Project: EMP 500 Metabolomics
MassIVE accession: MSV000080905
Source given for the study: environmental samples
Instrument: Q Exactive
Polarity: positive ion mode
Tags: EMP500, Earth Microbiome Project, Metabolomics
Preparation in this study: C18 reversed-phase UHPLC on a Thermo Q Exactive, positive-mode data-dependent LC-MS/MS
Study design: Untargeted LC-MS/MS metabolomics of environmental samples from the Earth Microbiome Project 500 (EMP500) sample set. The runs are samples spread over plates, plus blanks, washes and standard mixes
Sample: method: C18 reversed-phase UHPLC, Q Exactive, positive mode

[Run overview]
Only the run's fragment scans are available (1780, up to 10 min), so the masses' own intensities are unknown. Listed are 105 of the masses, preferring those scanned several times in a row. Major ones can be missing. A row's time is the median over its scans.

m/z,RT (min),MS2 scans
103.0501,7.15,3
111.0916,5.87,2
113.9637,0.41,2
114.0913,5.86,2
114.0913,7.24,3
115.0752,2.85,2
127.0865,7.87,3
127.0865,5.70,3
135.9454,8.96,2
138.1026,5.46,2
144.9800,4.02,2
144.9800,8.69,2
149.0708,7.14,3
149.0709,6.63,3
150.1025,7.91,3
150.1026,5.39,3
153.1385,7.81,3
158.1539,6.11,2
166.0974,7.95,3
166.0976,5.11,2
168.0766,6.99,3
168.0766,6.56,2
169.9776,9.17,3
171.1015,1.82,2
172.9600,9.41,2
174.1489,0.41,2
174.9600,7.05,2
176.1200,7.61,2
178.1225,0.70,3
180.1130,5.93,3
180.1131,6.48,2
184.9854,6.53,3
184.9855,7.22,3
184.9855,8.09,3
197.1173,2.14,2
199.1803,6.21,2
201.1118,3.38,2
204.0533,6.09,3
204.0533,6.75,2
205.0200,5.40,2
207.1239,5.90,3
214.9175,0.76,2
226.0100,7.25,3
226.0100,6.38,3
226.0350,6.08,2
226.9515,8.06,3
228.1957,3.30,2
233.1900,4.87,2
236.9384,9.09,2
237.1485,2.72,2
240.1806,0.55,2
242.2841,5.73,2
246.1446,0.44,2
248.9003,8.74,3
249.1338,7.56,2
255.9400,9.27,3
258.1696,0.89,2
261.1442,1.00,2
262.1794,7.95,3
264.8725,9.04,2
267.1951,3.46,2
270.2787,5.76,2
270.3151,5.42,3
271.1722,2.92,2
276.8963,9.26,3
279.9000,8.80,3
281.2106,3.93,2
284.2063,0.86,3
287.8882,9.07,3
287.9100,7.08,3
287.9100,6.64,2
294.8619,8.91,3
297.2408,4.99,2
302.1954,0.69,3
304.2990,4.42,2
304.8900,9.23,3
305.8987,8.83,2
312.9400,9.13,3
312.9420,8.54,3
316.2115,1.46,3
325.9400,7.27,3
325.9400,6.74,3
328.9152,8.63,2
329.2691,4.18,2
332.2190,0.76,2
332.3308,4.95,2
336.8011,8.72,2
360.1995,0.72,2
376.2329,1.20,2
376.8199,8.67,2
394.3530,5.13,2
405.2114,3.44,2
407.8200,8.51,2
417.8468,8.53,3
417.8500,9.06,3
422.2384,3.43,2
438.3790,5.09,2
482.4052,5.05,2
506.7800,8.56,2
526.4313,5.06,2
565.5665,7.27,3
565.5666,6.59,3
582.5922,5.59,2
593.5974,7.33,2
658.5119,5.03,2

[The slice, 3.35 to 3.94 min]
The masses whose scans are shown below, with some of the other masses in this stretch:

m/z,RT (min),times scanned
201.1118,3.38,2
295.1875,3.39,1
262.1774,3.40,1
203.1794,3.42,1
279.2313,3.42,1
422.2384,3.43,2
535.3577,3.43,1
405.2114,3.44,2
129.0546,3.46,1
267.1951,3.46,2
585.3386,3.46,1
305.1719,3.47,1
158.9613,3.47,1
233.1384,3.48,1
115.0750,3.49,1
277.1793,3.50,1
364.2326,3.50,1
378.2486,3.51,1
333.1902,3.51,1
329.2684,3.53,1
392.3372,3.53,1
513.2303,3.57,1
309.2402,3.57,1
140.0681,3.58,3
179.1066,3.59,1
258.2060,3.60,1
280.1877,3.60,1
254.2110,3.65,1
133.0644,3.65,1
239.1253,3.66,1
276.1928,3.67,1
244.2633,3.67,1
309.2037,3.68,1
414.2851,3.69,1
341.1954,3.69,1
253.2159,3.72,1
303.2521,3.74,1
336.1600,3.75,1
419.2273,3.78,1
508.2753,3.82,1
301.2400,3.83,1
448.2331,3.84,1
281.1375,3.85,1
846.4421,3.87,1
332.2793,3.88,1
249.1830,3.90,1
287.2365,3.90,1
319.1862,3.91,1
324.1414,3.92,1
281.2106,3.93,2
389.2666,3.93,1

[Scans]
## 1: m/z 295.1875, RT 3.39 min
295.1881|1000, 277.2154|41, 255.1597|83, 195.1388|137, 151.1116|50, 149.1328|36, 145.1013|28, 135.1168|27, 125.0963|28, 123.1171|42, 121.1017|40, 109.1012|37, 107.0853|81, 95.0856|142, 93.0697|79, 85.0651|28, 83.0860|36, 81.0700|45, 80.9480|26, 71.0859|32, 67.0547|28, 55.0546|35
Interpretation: C15H28NaO4+; most likely C15H28O4 as [M+Na]+. No structure assigned. Another ion of the same compound would help confirm this.
Peaks:
- 55.0546: C4H7+
- 67.0547: C5H7+
- 71.0859: C5H11+
- 81.0700: C6H9+
- 83.0860: C6H11+
- 85.0651: C5H9O+
- 93.0697: C7H9+
- 95.0856: C7H11+
- 107.0853: C8H11+
- 109.1012: C8H13+
- 121.1017: C9H13+
- 123.1171: C9H15+
- 125.0963: C8H13O+
- 135.1168: C10H15+
- 145.1013: C11H13+
- 149.1328: C11H17+
- 151.1116: C10H15O+
- 195.1388: C12H19O2+
- 295.1881: C15H28NaO4+ (precursor)

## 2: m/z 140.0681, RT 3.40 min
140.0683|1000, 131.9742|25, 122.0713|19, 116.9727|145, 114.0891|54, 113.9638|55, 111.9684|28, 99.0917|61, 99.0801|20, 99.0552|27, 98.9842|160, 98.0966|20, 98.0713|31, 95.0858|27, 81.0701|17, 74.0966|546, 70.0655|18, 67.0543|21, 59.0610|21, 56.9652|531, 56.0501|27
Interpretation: Low-mass fragments fit 98.0713 C4H8N3+. No confident formula. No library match.

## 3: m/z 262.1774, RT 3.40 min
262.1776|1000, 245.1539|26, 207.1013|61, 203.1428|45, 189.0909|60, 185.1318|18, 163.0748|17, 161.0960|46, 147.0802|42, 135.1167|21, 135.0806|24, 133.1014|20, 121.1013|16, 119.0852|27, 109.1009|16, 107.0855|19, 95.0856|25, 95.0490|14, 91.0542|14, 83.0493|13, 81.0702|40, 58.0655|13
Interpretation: The ion is C14H25NNaO2+. Another ion of the same compound would help confirm this.
Peaks:
- 58.0655: C3H8N+
- 81.0702: C6H9+
- 83.0493: C5H7O+
- 91.0542: C7H7+
- 95.0490: C6H7O+
- 95.0856: C7H11+
- 107.0855: C8H11+
- 109.1009: C8H13+
- 119.0852: C9H11+
- 121.1013: C9H13+
- 133.1014: C10H13+
- 135.0806: C9H11O+
- 135.1167: C10H15+
- 161.0960: C11H13O+
- 185.1318: C14H17+
- 203.1428: C14H19O+
- 262.1776: C14H25NNaO2+ (precursor)

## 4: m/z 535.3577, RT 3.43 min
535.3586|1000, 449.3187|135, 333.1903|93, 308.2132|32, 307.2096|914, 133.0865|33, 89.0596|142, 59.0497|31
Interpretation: C25H48N6NaO5+; most likely C25H48N6O5 as [M+Na]+. No structure assigned.
Structure candidates for C25H48N6O5 [M+Na]+, most likely first:
- 14% CC(C)OC(=O)NCCCCCCNC(=O)NCCCCCCNC(=O)NCCCCCCN=C=O (in silico)
- 86% other
Peaks:
- 333.1903: C15H26N4NaO3+
- 535.3586: C25H48N6NaO5+ (precursor)

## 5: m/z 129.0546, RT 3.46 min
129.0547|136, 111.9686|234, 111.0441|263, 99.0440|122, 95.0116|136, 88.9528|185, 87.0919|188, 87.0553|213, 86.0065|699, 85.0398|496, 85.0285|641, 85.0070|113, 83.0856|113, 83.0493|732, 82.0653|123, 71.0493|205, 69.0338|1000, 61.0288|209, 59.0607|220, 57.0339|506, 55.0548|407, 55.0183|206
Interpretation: Precursor loses H2O to 111.0441, CH2O2 to 83.0493, C2H4O2 to 69.0338, C2H2O3 to 55.0548. Low-mass fragments fit 111.0441 C6H7O2+, 99.0440 C5H7O2+, 87.0553 C3H7N2O+, 85.0398 C3H5N2O+, 85.0285 C4H5O2+, 83.0493 C5H7O+, 71.0493 C4H7O+, 69.0338 C4H5O+, 61.0288 C2H5O2+, 59.0607 C2H7N2+, 57.0339 C3H5O+, 55.0548 C4H7+, 55.0183 C3H3O+. No confident formula. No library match.

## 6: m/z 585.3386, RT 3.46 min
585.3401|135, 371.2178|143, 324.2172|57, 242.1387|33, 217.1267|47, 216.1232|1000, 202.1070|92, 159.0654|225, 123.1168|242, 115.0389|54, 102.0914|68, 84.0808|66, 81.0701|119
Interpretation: Tentative composition C29H49N2O10+.
Peaks:
- 81.0701: C6H9+
- 84.0808: C5H10N+
- 102.0914: C5H12NO+
- 115.0389: C5H7O3+
- 123.1168: C9H15+
- 159.0654: C7H11O4+
- 202.1070: C9H16NO4+
- 216.1232: C10H18NO4+
- 324.2172: C18H30NO4+
- 371.2178: C18H31N2O6+
- 585.3401: C29H49N2O10+ (precursor)

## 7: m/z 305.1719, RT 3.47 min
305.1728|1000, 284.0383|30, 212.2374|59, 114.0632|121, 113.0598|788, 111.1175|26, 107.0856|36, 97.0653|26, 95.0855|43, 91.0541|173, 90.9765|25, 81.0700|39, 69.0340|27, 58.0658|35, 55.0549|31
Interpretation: C16H26NaO4+; most likely C16H26O4 as [M+Na]+. No structure assigned. Another ion of the same compound would help confirm this.
Peaks:
- 81.0700: C6H9+
- 91.0541: C7H7+
- 95.0855: C7H11+
- 107.0856: C8H11+
- 113.0598: C6H9O2+
- 305.1728: C16H26NaO4+ (precursor)

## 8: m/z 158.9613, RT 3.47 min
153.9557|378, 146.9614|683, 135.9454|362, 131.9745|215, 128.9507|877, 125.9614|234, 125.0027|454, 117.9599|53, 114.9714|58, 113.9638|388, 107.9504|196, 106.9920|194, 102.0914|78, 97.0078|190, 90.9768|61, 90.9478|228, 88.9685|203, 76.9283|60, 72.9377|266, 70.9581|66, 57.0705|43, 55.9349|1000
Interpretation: Reads as salt cluster ion.

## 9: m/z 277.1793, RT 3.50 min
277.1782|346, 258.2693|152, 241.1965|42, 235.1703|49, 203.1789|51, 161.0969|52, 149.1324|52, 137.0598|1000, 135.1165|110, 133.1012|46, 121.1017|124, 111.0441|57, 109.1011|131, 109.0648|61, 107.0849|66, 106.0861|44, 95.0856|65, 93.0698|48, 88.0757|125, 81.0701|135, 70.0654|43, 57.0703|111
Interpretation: Tentative composition C17H25O3+. This scan alone may not settle the call.
Peaks:
- 57.0703: C4H9+
- 81.0701: C6H9+
- 93.0698: C7H9+
- 95.0856: C7H11+
- 107.0849: C8H11+
- 109.0648: C7H9O+
- 109.1011: C8H13+
- 111.0441: C6H7O2+
- 121.1017: C9H13+
- 133.1012: C10H13+
- 135.1165: C10H15+
- 137.0598: C8H9O2+
- 149.1324: C11H17+
- 161.0969: C11H13O+
- 203.1789: C15H23+
- 235.1703: C15H23O2+
- 277.1782: C17H25O3+ (precursor)

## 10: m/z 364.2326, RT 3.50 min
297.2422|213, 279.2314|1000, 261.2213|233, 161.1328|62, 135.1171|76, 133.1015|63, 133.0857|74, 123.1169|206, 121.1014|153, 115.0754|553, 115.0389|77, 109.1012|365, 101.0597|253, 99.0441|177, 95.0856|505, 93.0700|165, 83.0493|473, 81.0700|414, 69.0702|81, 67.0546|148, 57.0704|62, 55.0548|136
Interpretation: C17H34NO7+; most likely C17H30O7 as [M+NH4]+. No structure assigned. This scan alone may not settle the call.
Peaks:
- 55.0548: C4H7+
- 57.0704: C4H9+
- 67.0546: C5H7+
- 69.0702: C5H9+
- 81.0700: C6H9+
- 83.0493: C5H7O+
- 93.0700: C7H9+
- 95.0856: C7H11+
- 99.0441: C5H7O2+
- 101.0597: C5H9O2+
- 109.1012: C8H13+
- 115.0389: C5H7O3+
- 115.0754: C6H11O2+
- 121.1014: C9H13+
- 123.1169: C9H15+
- 133.0857: C6H13O3+
- 133.1015: C10H13+
- 135.1171: C10H15+
- 161.1328: C12H17+

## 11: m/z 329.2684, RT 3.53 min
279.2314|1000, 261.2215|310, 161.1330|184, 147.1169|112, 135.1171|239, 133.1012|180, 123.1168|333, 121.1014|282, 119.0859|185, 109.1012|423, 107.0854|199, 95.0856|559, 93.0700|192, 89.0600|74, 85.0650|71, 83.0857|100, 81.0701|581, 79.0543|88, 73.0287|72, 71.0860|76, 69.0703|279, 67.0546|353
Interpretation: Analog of FA 18:1;O2; mass difference +14.0157, +CH2. Ion C19H37O4+, neutral C19H36O4. The formula is firmer than the structure.
Peaks:
- 67.0546: C5H7+
- 69.0703: C5H9+
- 71.0860: C5H11+
- 79.0543: C6H7+
- 81.0701: C6H9+
- 83.0857: C6H11+
- 85.0650: C5H9O+
- 93.0700: C7H9+
- 95.0856: C7H11+
- 107.0854: C8H11+
- 109.1012: C8H13+
- 119.0859: C9H11+
- 121.1014: C9H13+
- 123.1168: C9H15+
- 133.1012: C10H13+
- 135.1171: C10H15+
- 147.1169: C11H15+
- 161.1330: C12H17+
- 261.2215: C18H29O+
- 279.2314: C18H31O2+

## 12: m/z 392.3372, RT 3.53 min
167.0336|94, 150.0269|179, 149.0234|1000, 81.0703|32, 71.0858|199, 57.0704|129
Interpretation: Low-mass fragments fit 71.0858 C5H11+, 57.0704 C4H9+. No confident formula. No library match.

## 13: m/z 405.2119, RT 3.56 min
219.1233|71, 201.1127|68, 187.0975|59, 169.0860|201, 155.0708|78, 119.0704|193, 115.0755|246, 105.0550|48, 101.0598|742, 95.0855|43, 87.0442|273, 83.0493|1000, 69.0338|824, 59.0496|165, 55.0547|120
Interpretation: Tentative composition C19H33O9+.
Peaks:
- 55.0547: C4H7+
- 59.0496: C3H7O+
- 69.0338: C4H5O+
- 83.0493: C5H7O+
- 87.0442: C4H7O2+
- 95.0855: C7H11+
- 101.0598: C5H9O2+
- 105.0550: C4H9O3+
- 115.0755: C6H11O2+
- 119.0704: C5H11O3+
- 155.0708: C8H11O3+
- 169.0860: C9H13O3+
- 187.0975: C9H15O4+
- 201.1127: C10H17O4+
- 219.1233: C10H19O5+

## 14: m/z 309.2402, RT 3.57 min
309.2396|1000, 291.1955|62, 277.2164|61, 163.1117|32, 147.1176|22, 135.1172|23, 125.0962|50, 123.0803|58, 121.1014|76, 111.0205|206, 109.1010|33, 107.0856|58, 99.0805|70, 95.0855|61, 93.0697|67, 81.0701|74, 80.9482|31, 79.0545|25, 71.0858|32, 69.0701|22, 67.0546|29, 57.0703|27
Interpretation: Low-mass fragments fit 109.1010 C8H13+, 107.0856 C8H11+, 99.0805 C6H11O+, 95.0855 C7H11+, 93.0697 C7H9+, 81.0701 C6H9+, 79.0545 C6H7+, 71.0858 C5H11+, 69.0701 C5H9+, 67.0546 C5H7+, 57.0703 C4H9+. No confident formula. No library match.

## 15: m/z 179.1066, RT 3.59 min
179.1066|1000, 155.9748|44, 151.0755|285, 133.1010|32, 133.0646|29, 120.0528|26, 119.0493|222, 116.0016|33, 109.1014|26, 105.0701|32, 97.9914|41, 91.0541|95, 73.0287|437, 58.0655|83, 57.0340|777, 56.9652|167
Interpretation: C11H15O2+; most likely C11H14O2 as [M+H]+. No structure assigned.
Structure candidates for C11H14O2 [M+H]+, most likely first:
- 10% 1-(4-ethoxyphenyl)propan-1-one, CCOc1ccc(C(=O)CC)cc1
- 90% other
Peaks:
- 57.0340: C3H5O+
- 73.0287: C3H5O2+
- 91.0541: C7H7+
- 105.0701: C8H9+
- 119.0493: C8H7O+
- 133.1010: C10H13+
- 151.0755: C9H11O2+
- 179.1066: C11H15O2+ (precursor)

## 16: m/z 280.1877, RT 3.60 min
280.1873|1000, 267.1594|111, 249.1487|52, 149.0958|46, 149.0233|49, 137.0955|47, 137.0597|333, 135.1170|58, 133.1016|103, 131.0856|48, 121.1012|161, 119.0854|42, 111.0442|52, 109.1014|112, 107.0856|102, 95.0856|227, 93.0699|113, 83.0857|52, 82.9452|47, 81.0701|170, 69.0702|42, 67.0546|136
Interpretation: Tentative composition C14H27NNaO3+. Another ion of the same compound would help confirm this.
Peaks:
- 67.0546: C5H7+
- 69.0702: C5H9+
- 81.0701: C6H9+
- 83.0857: C6H11+
- 93.0699: C7H9+
- 95.0856: C7H11+
- 107.0856: C8H11+
- 109.1014: C8H13+
- 111.0442: C6H7O2+
- 119.0854: C9H11+
- 121.1012: C9H13+
- 131.0856: C10H11+
- 133.1016: C10H13+
- 135.1170: C10H15+
- 137.0597: C8H9O2+
- 137.0955: C9H13O+
- 149.0958: C10H13O+
- 280.1873: C14H27NNaO3+ (precursor)

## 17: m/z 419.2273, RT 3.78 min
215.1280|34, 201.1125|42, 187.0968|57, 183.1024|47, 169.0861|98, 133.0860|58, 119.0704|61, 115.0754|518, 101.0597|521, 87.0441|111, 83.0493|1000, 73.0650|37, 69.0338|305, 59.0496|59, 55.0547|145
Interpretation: C20H35O9+; most likely C20H34O9 as [M+H]+. No structure assigned.
Peaks:
- 55.0547: C4H7+
- 59.0496: C3H7O+
- 69.0338: C4H5O+
- 83.0493: C5H7O+
- 87.0441: C4H7O2+
- 101.0597: C5H9O2+
- 115.0754: C6H11O2+
- 119.0704: C5H11O3+
- 133.0860: C6H13O3+
- 169.0861: C9H13O3+
- 183.1024: C10H15O3+
- 187.0968: C9H15O4+
- 201.1125: C10H17O4+

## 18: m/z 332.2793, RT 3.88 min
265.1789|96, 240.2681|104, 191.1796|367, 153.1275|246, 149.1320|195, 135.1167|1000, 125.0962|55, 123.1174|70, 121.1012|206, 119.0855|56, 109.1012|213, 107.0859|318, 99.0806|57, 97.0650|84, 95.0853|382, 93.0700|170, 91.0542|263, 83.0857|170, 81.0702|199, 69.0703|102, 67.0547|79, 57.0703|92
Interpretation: C18H38NO4+; most likely C18H34O4 as [M+NH4]+. No structure assigned.
Structure candidates for C18H34O4 [M+NH4]+, most likely first:
- 29% CC(C)CC(C)(C#CC(C)(CC(C)C)OCCO)OCCO
- 71% other
Peaks:
- 57.0703: C4H9+
- 67.0547: C5H7+
- 69.0703: C5H9+
- 81.0702: C6H9+
- 83.0857: C6H11+
- 91.0542: C7H7+
- 93.0700: C7H9+
- 95.0853: C7H11+
- 97.0650: C6H9O+
- 99.0806: C6H11O+
- 107.0859: C8H11+
- 109.1012: C8H13+
- 119.0855: C9H11+
- 121.1012: C9H13+
- 123.1174: C9H15+
- 125.0962: C8H13O+
- 135.1167: C10H15+
- 149.1320: C11H17+
- 153.1275: C10H17O+
- 240.2681: C16H34N+

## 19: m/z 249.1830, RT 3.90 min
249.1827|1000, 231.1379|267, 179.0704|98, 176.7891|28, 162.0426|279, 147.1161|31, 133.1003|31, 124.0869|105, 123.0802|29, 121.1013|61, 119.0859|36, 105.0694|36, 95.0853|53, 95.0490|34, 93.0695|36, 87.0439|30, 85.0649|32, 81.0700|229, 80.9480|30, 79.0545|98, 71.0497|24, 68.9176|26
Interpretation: The ion is C14H26NaO2+. Another ion of the same compound would help confirm this.

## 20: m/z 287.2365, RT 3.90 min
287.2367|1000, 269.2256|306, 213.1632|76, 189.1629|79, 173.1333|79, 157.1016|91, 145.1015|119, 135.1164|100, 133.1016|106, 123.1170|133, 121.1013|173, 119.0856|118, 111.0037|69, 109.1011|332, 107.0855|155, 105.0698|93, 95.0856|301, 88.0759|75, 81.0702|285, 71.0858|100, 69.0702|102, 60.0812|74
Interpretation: The ion is C20H31O+.
Peaks:
- 69.0702: C5H9+
- 71.0858: C5H11+
- 81.0702: C6H9+
- 95.0856: C7H11+
- 105.0698: C8H9+
- 107.0855: C8H11+
- 109.1011: C8H13+
- 119.0856: C9H11+
- 121.1013: C9H13+
- 123.1170: C9H15+
- 133.1016: C10H13+
- 135.1164: C10H15+
- 145.1015: C11H13+
- 157.1016: C12H13+
- 173.1333: C13H17+
- 189.1629: C14H21+
- 213.1632: C16H21+
- 269.2256: C20H29+
- 287.2367: C20H31O+ (precursor)

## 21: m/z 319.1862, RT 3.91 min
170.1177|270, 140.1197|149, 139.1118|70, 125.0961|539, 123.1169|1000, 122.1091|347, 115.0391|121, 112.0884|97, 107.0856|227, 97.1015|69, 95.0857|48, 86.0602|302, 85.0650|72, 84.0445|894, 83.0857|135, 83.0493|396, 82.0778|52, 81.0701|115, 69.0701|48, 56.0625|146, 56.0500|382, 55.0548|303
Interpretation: C14H27N2O6+; most likely C14H23NO6 as [M+NH4]+. No structure assigned. Another ion of the same compound would help confirm this.
Peaks:
- 55.0548: C4H7+
- 56.0500: C3H6N+
- 69.0701: C5H9+
- 81.0701: C6H9+
- 83.0493: C5H7O+
- 83.0857: C6H11+
- 84.0445: C4H6NO+
- 85.0650: C5H9O+
- 86.0602: C4H8NO+
- 95.0857: C7H11+
- 97.1015: C7H13+
- 107.0856: C8H11+
- 115.0391: C5H7O3+
- 123.1169: C9H15+
- 125.0961: C8H13O+
- 139.1118: C9H15O+
- 170.1177: C9H16NO2+

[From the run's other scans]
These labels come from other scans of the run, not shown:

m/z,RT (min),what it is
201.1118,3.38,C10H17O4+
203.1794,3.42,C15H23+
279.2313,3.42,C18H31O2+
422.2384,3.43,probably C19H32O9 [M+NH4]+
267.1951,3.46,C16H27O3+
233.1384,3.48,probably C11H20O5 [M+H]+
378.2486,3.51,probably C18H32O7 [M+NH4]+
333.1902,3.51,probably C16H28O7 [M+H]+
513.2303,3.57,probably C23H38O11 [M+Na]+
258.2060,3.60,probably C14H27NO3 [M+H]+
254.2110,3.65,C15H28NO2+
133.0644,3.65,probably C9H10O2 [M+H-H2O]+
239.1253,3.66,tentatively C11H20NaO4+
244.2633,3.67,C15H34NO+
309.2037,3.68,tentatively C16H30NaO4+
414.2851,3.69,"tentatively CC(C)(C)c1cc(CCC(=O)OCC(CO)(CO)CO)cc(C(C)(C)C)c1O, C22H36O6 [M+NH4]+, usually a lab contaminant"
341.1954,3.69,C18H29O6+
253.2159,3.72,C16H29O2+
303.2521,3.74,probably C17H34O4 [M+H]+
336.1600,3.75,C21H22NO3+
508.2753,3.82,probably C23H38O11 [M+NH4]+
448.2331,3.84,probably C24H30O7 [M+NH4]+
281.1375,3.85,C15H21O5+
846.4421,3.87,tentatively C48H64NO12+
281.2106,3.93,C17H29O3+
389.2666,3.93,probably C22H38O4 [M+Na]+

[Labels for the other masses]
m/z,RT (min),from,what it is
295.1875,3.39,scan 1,probably C15H28O4 [M+Na]+
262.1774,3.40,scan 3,probably C14H25NNaO2+
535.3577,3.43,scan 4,probably C25H48N6O5 [M+Na]+
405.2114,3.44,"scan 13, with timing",probably [M+H]+ of the molecule that gives 422.2384 (C19H32O9)
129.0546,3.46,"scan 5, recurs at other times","no label (perhaps background, or a peak's tail)"
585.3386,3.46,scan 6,tentatively C29H49N2O10+
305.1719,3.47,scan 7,probably C16H26O4 [M+Na]+
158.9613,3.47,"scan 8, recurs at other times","probably a salt cluster ion (perhaps background, or a peak's tail)"
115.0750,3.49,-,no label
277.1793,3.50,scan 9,tentatively C17H25O3+
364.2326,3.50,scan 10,probably C17H30O7 [M+NH4]+
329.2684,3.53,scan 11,C19H37O4+
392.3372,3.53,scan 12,no label
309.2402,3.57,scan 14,no label
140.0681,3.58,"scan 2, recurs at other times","no label (perhaps background, or a peak's tail)"
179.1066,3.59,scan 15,probably C11H14O2 [M+H]+
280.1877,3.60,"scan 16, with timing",probably [M+Na]+ of the molecule that gives 258.2060 (C14H27NO3)
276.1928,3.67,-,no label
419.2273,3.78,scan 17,probably C20H34O9 [M+H]+
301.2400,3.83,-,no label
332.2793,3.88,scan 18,probably C18H34O4 [M+NH4]+
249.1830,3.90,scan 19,probably C14H26NaO2+
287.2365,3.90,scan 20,C20H31O+
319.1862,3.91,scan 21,probably C14H23NO6 [M+NH4]+
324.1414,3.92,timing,probably [M+Na]+ of the molecule that gives 319.1862 (C14H23NO6)

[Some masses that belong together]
- At 3.43 min, 2 masses probably come from one molecule, C19H32O9: 422.2384 [M+NH4]+ and 405.2114 [M+H]+.
- At 3.60 min, 2 masses probably come from one molecule, C14H27NO3: 258.2060 [M+H]+ and 280.1877 [M+Na]+.
- At 3.91 min, 2 masses probably come from one molecule, C14H23NO6: 319.1862 [M+NH4]+ and 324.1414 [M+Na]+.